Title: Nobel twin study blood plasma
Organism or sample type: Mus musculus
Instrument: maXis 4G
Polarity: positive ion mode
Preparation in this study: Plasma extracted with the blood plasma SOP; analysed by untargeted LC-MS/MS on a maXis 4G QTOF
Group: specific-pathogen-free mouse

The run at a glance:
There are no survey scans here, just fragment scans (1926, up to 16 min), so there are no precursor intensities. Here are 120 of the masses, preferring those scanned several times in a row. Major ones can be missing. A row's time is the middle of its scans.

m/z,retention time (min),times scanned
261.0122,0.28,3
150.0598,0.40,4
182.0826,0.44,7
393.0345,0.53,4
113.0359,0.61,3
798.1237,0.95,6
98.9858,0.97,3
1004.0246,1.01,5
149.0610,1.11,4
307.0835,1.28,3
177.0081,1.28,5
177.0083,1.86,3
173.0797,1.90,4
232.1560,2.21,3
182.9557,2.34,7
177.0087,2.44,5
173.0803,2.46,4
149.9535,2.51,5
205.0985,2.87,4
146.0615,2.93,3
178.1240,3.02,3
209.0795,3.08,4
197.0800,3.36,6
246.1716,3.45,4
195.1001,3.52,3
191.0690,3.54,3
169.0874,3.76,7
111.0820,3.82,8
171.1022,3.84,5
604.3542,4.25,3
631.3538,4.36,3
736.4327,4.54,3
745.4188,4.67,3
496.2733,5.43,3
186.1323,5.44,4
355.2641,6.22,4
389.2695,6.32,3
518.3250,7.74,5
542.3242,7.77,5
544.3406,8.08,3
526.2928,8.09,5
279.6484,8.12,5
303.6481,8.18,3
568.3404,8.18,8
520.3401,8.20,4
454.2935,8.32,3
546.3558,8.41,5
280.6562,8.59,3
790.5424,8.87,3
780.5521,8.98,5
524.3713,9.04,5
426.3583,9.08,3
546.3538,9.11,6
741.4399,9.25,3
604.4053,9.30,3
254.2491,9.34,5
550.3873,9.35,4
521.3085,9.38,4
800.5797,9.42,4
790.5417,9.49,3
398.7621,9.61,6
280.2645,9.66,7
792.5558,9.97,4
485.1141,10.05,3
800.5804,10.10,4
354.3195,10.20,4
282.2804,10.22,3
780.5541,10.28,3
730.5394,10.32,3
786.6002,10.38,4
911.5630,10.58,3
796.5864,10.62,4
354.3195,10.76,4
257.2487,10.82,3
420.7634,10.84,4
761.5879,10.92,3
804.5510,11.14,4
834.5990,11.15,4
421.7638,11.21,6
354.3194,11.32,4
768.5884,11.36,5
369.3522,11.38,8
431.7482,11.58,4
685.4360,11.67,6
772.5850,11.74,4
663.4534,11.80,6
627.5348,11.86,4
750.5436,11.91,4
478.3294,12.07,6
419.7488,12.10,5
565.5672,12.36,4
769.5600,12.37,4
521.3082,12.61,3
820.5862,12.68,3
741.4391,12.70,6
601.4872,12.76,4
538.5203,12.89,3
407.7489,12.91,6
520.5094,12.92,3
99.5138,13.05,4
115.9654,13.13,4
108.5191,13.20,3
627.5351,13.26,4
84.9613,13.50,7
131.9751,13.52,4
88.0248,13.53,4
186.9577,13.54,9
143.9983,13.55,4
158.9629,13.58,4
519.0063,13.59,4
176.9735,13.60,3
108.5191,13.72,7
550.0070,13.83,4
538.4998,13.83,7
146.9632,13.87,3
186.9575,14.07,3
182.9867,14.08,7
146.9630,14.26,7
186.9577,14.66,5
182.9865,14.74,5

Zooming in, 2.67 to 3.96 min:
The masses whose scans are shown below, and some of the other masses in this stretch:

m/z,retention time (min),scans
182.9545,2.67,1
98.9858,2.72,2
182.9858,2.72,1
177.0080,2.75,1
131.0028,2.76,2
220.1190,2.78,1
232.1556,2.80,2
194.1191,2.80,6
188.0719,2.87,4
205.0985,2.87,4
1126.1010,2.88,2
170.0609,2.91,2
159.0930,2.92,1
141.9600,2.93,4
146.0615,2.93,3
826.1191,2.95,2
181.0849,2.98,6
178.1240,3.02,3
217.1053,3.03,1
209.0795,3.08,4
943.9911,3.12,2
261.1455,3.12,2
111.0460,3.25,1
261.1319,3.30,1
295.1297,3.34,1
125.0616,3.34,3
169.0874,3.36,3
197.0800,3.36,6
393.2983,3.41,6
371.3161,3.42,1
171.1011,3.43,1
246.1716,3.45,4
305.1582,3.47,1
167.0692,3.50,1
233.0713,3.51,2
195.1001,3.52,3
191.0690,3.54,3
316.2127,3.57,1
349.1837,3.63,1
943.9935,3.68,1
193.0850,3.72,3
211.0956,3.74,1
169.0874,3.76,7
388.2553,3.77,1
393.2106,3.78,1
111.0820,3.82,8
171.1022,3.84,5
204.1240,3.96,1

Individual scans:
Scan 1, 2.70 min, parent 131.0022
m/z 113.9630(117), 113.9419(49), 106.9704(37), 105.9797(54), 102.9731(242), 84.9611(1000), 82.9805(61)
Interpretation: Likely inorganic or metal-containing ion. (p = 0.80)

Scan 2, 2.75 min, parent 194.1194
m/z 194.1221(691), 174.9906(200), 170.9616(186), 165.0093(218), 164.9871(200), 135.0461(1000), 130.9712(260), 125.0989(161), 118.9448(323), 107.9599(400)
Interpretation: Likely inorganic or metal-containing ion. This scan alone may not settle the call. (p = 0.78)

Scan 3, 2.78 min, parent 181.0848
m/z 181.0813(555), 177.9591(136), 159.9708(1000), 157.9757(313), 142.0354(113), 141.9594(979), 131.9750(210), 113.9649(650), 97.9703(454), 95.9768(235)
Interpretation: Likely inorganic or metal-containing ion. (p = 0.80)

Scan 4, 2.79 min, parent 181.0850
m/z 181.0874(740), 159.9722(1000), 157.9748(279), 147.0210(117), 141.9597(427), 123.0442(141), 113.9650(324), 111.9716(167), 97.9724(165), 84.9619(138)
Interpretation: Tentative composition C10H13O3+. This scan alone may not settle the call. Some main peaks are unassigned, so the spectrum may be mixed.

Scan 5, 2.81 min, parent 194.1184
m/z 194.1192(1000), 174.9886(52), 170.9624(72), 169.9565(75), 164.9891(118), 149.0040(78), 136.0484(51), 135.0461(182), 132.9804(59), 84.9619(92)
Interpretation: Tentative composition C11H16NO2+. This scan alone may not settle the call.

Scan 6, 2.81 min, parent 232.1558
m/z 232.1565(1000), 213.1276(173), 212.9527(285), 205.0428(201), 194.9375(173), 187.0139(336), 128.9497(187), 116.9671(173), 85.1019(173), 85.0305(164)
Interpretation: Tentative composition C11H22NO4+. This scan alone may not settle the call. Some main peaks are unassigned, so the spectrum may be mixed.

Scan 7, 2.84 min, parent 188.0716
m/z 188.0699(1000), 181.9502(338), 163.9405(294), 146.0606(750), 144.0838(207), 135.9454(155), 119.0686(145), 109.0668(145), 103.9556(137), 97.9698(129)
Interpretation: Mass differences fit CO2 to 144.0838.

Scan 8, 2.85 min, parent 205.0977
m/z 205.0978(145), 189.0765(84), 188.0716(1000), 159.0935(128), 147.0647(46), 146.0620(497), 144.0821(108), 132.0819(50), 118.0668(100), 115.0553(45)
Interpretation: C11H12N2O2, seen as [M+H]+. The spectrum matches Tryptophan, [nH]1cc(CC(N)C(=O)O)c2ccccc12 (MSI level 2). Could also be O=C(O)CNCc1c[nH]c2ccccc12. (Organoheterocyclic compounds / Indoles and derivatives).
Peaks:
m/z 205.0978 precursor
m/z 188.0716 C11H10NO2+ (loss of NH3)
m/z 159.0935 C10H11N2+ (loss of CH2O2)
m/z 146.0620 C9H8NO+ (loss of C2H5NO)
m/z 144.0821 C10H10N+ (loss of CH3NO2)
m/z 132.0819 C9H10N+ (loss of C2H3NO2)
m/z 118.0668 C8H8N+ (loss of C3H5NO2)

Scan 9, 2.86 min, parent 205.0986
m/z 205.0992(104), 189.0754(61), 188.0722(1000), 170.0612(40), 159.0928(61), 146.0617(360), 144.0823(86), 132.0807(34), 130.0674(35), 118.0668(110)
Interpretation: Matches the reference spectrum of Tryptophan. Formula C11H12N2O2, ion [M+H]+, structure c1ccc2[nH]cc(CC(N)C(=O)O)c2c1. The isomer O=C(O)CNCc1c[nH]c2ccccc12 fits about as well. Class: Organoheterocyclic compounds / Indoles and derivatives.
Peaks:
m/z 205.0992 precursor
m/z 188.0722 C11H10NO2+ (loss of NH3)
m/z 170.0612 C11H8NO+ (loss of H2O + NH3)
m/z 159.0928 C10H11N2+ (loss of CH2O2)
m/z 146.0617 C9H8NO+ (loss of C2H5NO)
m/z 144.0823 C10H10N+ (loss of CH3NO2)
m/z 118.0668 C8H8N+ (loss of C3H5NO2)

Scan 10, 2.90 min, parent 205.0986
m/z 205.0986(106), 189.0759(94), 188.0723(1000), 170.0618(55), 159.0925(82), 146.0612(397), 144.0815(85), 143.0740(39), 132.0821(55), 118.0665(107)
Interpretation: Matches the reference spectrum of Tryptophan. Formula C11H12N2O2, ion [M+H]+, structure c1ccc2c(CC(N)C(=O)O)c[nH]c2c1. The isomer O=C(O)CNCc1c[nH]c2ccccc12 fits about as well. Class: Organoheterocyclic compounds / Indoles and derivatives.
Peaks:
m/z 205.0986 precursor
m/z 188.0723 C11H10NO2+ (loss of NH3)
m/z 170.0618 C11H8NO+ (loss of H2O + NH3)
m/z 159.0925 C10H11N2+ (loss of CH2O2)
m/z 146.0612 C9H8NO+ (loss of C2H5NO)
m/z 144.0815 C10H10N+ (loss of CH3NO2)
m/z 132.0821 C9H10N+ (loss of C2H3NO2)
m/z 118.0665 C8H8N+ (loss of C3H5NO2)

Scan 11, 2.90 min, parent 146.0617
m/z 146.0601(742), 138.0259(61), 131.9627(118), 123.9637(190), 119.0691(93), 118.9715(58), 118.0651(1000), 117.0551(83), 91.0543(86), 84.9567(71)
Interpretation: No confident match or formula.

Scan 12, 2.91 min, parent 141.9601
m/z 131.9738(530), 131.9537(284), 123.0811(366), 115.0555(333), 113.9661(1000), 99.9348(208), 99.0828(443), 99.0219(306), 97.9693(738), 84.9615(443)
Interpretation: Tentative composition C4NO3S+. Another ion of the same compound would help confirm this. Some main peaks are unassigned, so the spectrum may be mixed.

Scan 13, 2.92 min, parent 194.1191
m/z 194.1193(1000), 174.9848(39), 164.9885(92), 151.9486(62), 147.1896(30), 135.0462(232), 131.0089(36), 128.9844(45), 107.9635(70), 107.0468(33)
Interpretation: Ion formula C11H16NO2+; adduct and structure open. This scan alone may not settle the call.

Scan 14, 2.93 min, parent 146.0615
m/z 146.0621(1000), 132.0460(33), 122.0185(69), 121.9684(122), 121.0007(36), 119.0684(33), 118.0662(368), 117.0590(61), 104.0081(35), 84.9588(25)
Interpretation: Tentative composition C9H8NO+. (p = 0.65).
Peaks:
m/z 146.0621 precursor
m/z 132.0460 C8H6NO+ (loss of CH2)
m/z 118.0662 C8H8N+ (loss of CO)
m/z 117.0590 C8H7N+•

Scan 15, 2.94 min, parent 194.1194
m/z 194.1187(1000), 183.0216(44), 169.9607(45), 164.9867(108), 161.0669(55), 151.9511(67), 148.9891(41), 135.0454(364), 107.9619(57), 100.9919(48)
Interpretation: Likely inorganic or metal-containing ion. This scan alone may not settle the call. (p = 0.78)

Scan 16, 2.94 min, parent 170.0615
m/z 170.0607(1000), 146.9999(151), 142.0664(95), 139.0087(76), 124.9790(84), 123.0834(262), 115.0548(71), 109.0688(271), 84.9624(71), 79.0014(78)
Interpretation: Mass differences fit CO to 142.0664.

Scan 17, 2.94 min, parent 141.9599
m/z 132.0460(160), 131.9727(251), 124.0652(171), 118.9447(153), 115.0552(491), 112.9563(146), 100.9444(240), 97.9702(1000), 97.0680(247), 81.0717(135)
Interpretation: Tentative composition C4NO3S+. Another ion of the same compound would help confirm this. Some main peaks are unassigned, so the spectrum may be mixed.

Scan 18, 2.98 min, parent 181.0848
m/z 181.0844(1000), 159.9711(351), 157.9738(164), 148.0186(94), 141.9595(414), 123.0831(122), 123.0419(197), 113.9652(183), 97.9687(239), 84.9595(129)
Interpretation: Likely inorganic or metal-containing ion. This scan alone may not settle the call. (p = 0.74)

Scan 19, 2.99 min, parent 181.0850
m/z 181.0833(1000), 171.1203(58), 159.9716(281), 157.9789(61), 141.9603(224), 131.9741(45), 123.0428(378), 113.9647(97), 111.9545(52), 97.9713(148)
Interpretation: Likely inorganic or metal-containing ion. This scan alone may not settle the call. (p = 0.68)

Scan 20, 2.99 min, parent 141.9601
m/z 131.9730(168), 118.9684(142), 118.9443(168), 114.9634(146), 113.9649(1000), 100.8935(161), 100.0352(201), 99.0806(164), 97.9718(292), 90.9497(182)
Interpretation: Likely inorganic or metal-containing ion. (p = 0.65)

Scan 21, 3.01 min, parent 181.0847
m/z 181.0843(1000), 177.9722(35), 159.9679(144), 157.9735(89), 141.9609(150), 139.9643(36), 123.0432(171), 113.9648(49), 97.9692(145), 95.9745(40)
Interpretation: Likely inorganic or metal-containing ion. This scan alone may not settle the call. (p = 0.75)

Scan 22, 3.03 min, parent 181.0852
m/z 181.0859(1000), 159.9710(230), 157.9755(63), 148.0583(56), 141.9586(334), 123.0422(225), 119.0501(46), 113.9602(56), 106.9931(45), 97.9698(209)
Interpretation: Likely inorganic or metal-containing ion. This scan alone may not settle the call. (p = 0.73)

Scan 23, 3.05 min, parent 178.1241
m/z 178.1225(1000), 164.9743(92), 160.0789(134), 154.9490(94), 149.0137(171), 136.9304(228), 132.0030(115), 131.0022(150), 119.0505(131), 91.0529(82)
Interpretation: Mass differences fit C3H9N to 119.0505.

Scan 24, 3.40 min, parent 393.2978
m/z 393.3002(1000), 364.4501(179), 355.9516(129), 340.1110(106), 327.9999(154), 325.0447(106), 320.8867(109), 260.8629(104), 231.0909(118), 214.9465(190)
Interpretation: Tentative composition C22H42NaO4+. Another ion of the same compound would help confirm this. Some main peaks are unassigned, so the spectrum may be mixed.

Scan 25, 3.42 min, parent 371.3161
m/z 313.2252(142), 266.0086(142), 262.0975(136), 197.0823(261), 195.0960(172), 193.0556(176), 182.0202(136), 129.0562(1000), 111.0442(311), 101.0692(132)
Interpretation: Tentative composition C22H43O4+. Some main peaks are unassigned, so the spectrum may be mixed.

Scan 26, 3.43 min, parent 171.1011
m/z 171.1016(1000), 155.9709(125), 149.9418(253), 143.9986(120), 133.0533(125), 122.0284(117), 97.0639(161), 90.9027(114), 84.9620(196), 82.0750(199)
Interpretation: Tentative composition C9H15O3+. This scan alone may not settle the call. Some main peaks are unassigned, so the spectrum may be mixed.

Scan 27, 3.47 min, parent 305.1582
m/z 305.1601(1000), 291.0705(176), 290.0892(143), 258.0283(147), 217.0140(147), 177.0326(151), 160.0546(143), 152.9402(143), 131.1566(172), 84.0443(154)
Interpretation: Tentative composition C12H26NaO7+. Another ion of the same compound would help confirm this. Some main peaks are unassigned, so the spectrum may be mixed.

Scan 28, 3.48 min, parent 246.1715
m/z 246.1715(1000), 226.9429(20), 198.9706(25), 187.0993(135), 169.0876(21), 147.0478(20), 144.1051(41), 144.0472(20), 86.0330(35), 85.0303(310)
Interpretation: Tentative composition C12H24NO4+.

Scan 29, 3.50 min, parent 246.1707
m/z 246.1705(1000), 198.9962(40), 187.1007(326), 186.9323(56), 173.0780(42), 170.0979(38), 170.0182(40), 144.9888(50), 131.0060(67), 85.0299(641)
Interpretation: Ion formula C12H24NO4+; adduct and structure open. (p = 0.97).
Peaks:
m/z 246.1705 precursor
m/z 85.0299 C4H5O2+

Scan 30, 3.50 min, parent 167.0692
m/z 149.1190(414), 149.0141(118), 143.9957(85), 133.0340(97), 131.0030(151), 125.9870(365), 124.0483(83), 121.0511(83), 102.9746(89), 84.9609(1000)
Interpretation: Not annotated.

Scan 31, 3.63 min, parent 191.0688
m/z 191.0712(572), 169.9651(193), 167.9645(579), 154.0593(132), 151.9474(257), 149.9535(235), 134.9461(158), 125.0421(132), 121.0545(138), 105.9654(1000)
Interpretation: Likely inorganic or metal-containing ion. This scan alone may not settle the call. (p = 0.78)

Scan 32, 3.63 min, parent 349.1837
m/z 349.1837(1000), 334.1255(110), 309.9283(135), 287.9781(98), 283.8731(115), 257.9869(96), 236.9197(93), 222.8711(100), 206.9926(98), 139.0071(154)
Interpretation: Tentative composition C14H30NaO8+. Another ion of the same compound would help confirm this.

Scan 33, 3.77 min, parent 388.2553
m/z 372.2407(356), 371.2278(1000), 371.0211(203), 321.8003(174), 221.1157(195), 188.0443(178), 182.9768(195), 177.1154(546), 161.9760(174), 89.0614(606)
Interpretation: Ion formula C16H38NO9+; adduct and structure open. This scan alone may not settle the call. Some main peaks are unassigned, so the spectrum may be mixed.

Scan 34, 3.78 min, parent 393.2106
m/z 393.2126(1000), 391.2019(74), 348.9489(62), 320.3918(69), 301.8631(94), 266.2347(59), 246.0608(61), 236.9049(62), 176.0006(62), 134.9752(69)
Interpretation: Tentative composition C16H34NaO9+. Another ion of the same compound would help confirm this.

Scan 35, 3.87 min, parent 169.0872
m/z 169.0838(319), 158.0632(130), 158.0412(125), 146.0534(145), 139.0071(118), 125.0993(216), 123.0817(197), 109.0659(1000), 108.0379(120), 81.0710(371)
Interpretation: C9H13O3+; most likely C9H12O3 as [M+H]+. No structure assigned. This scan alone may not settle the call. (p = 0.74).
Peaks:
m/z 123.0817 C8H11O+ (loss of CH2O2)
m/z 109.0659 C7H9O+ (loss of C2H4O2)
m/z 81.0710 C6H9+ (loss of C3H4O3)
Structure candidates for C9H12O3 [M+H]+, most likely first:
(3-methyl-2-oxocyclohex-3-en-1-yl) acetate, CC(=O)OC1CCC=C(C)C1=O 0.09
(5,5-dimethyl-4-oxocyclopent-2-en-1-yl) acetate, CC(=O)OC1C=CC(=O)C1(C)C 0.04
(4-methyl-2-oxocyclohex-3-en-1-yl) acetate, CC(=O)OC1CCC(C)=CC1=O 0.03
not listed 0.84

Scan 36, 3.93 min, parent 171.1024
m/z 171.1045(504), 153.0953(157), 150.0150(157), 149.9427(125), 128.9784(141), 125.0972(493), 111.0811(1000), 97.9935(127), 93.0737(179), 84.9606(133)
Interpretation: Mass differences fit CH2O2 to 125.0972, C2H4O2 to 111.0811. Tentative formulas, best first: C9H15O3+, score 0.22.

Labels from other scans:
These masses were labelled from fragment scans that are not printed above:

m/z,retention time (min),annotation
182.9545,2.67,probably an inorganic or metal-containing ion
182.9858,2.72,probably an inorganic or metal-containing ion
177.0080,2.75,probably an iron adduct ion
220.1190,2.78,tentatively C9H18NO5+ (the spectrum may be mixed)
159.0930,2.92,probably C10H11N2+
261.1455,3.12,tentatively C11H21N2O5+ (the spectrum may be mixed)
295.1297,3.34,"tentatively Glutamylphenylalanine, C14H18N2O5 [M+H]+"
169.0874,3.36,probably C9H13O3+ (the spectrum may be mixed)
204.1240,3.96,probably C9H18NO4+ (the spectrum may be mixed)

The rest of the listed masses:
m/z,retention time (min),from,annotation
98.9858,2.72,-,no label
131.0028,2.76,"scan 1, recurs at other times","probably an inorganic or metal-containing ion (perhaps background, or a peak's tail)"
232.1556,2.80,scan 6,tentatively C11H22NO4+ (the spectrum may be mixed)
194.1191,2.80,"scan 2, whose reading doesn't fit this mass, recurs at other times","no label (perhaps background, or a peak's tail)"
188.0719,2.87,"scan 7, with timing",probably [M+H-NH3]+ of the molecule that gives 205.0985 (putatively Tryptophan or an isomer)
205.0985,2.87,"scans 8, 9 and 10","putatively Tryptophan or an isomer, C11H12N2O2 [M+H]+"
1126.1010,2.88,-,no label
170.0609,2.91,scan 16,no label
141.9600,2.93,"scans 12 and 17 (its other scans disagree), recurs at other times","tentatively C4NO3S+ (the spectrum may be mixed) (perhaps background, or a peak's tail)"
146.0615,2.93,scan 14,tentatively C9H8NO+
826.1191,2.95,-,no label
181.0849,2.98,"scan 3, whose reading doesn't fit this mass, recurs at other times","no label (perhaps background, or a peak's tail)"
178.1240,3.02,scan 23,no label
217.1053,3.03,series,"likely an ethoxylated polymer, in a series with steps of C2H4O"
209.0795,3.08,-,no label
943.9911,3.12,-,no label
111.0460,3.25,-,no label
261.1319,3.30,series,"likely an ethoxylated polymer, in a series with steps of C2H4O"
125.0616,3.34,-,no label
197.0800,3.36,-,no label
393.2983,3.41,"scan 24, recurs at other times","tentatively C22H42NaO4+ (the spectrum may be mixed) (perhaps background, or a peak's tail)"
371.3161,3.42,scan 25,tentatively C22H43O4+ (the spectrum may be mixed)
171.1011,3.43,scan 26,tentatively C9H15O3+ (the spectrum may be mixed)
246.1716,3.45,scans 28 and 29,tentatively C12H24NO4+
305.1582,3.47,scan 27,"tentatively C12H26NaO7+ (the spectrum may be mixed), in a PEG-type series, so probably a contaminant"
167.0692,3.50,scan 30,no label
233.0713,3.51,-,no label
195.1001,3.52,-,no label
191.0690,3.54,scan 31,probably an inorganic or metal-containing ion
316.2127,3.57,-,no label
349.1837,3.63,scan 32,"tentatively C14H30NaO8+, in a PEG-type series, so probably a contaminant"
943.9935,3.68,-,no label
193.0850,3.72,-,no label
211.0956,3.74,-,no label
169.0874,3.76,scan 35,probably C9H12O3 [M+H]+
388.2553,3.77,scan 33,probably C16H38NO9+ (the spectrum may be mixed)
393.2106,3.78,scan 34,"tentatively C16H34NaO9+, in a PEG-type series, so probably a contaminant"
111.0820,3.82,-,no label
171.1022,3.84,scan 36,no label

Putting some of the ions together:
- At 2.87 min, 2 masses probably come from one molecule, putatively Tryptophan or an isomer (C11H12N2O2): 205.0985 [M+H]+ and 188.0719 [M+H-NH3]+.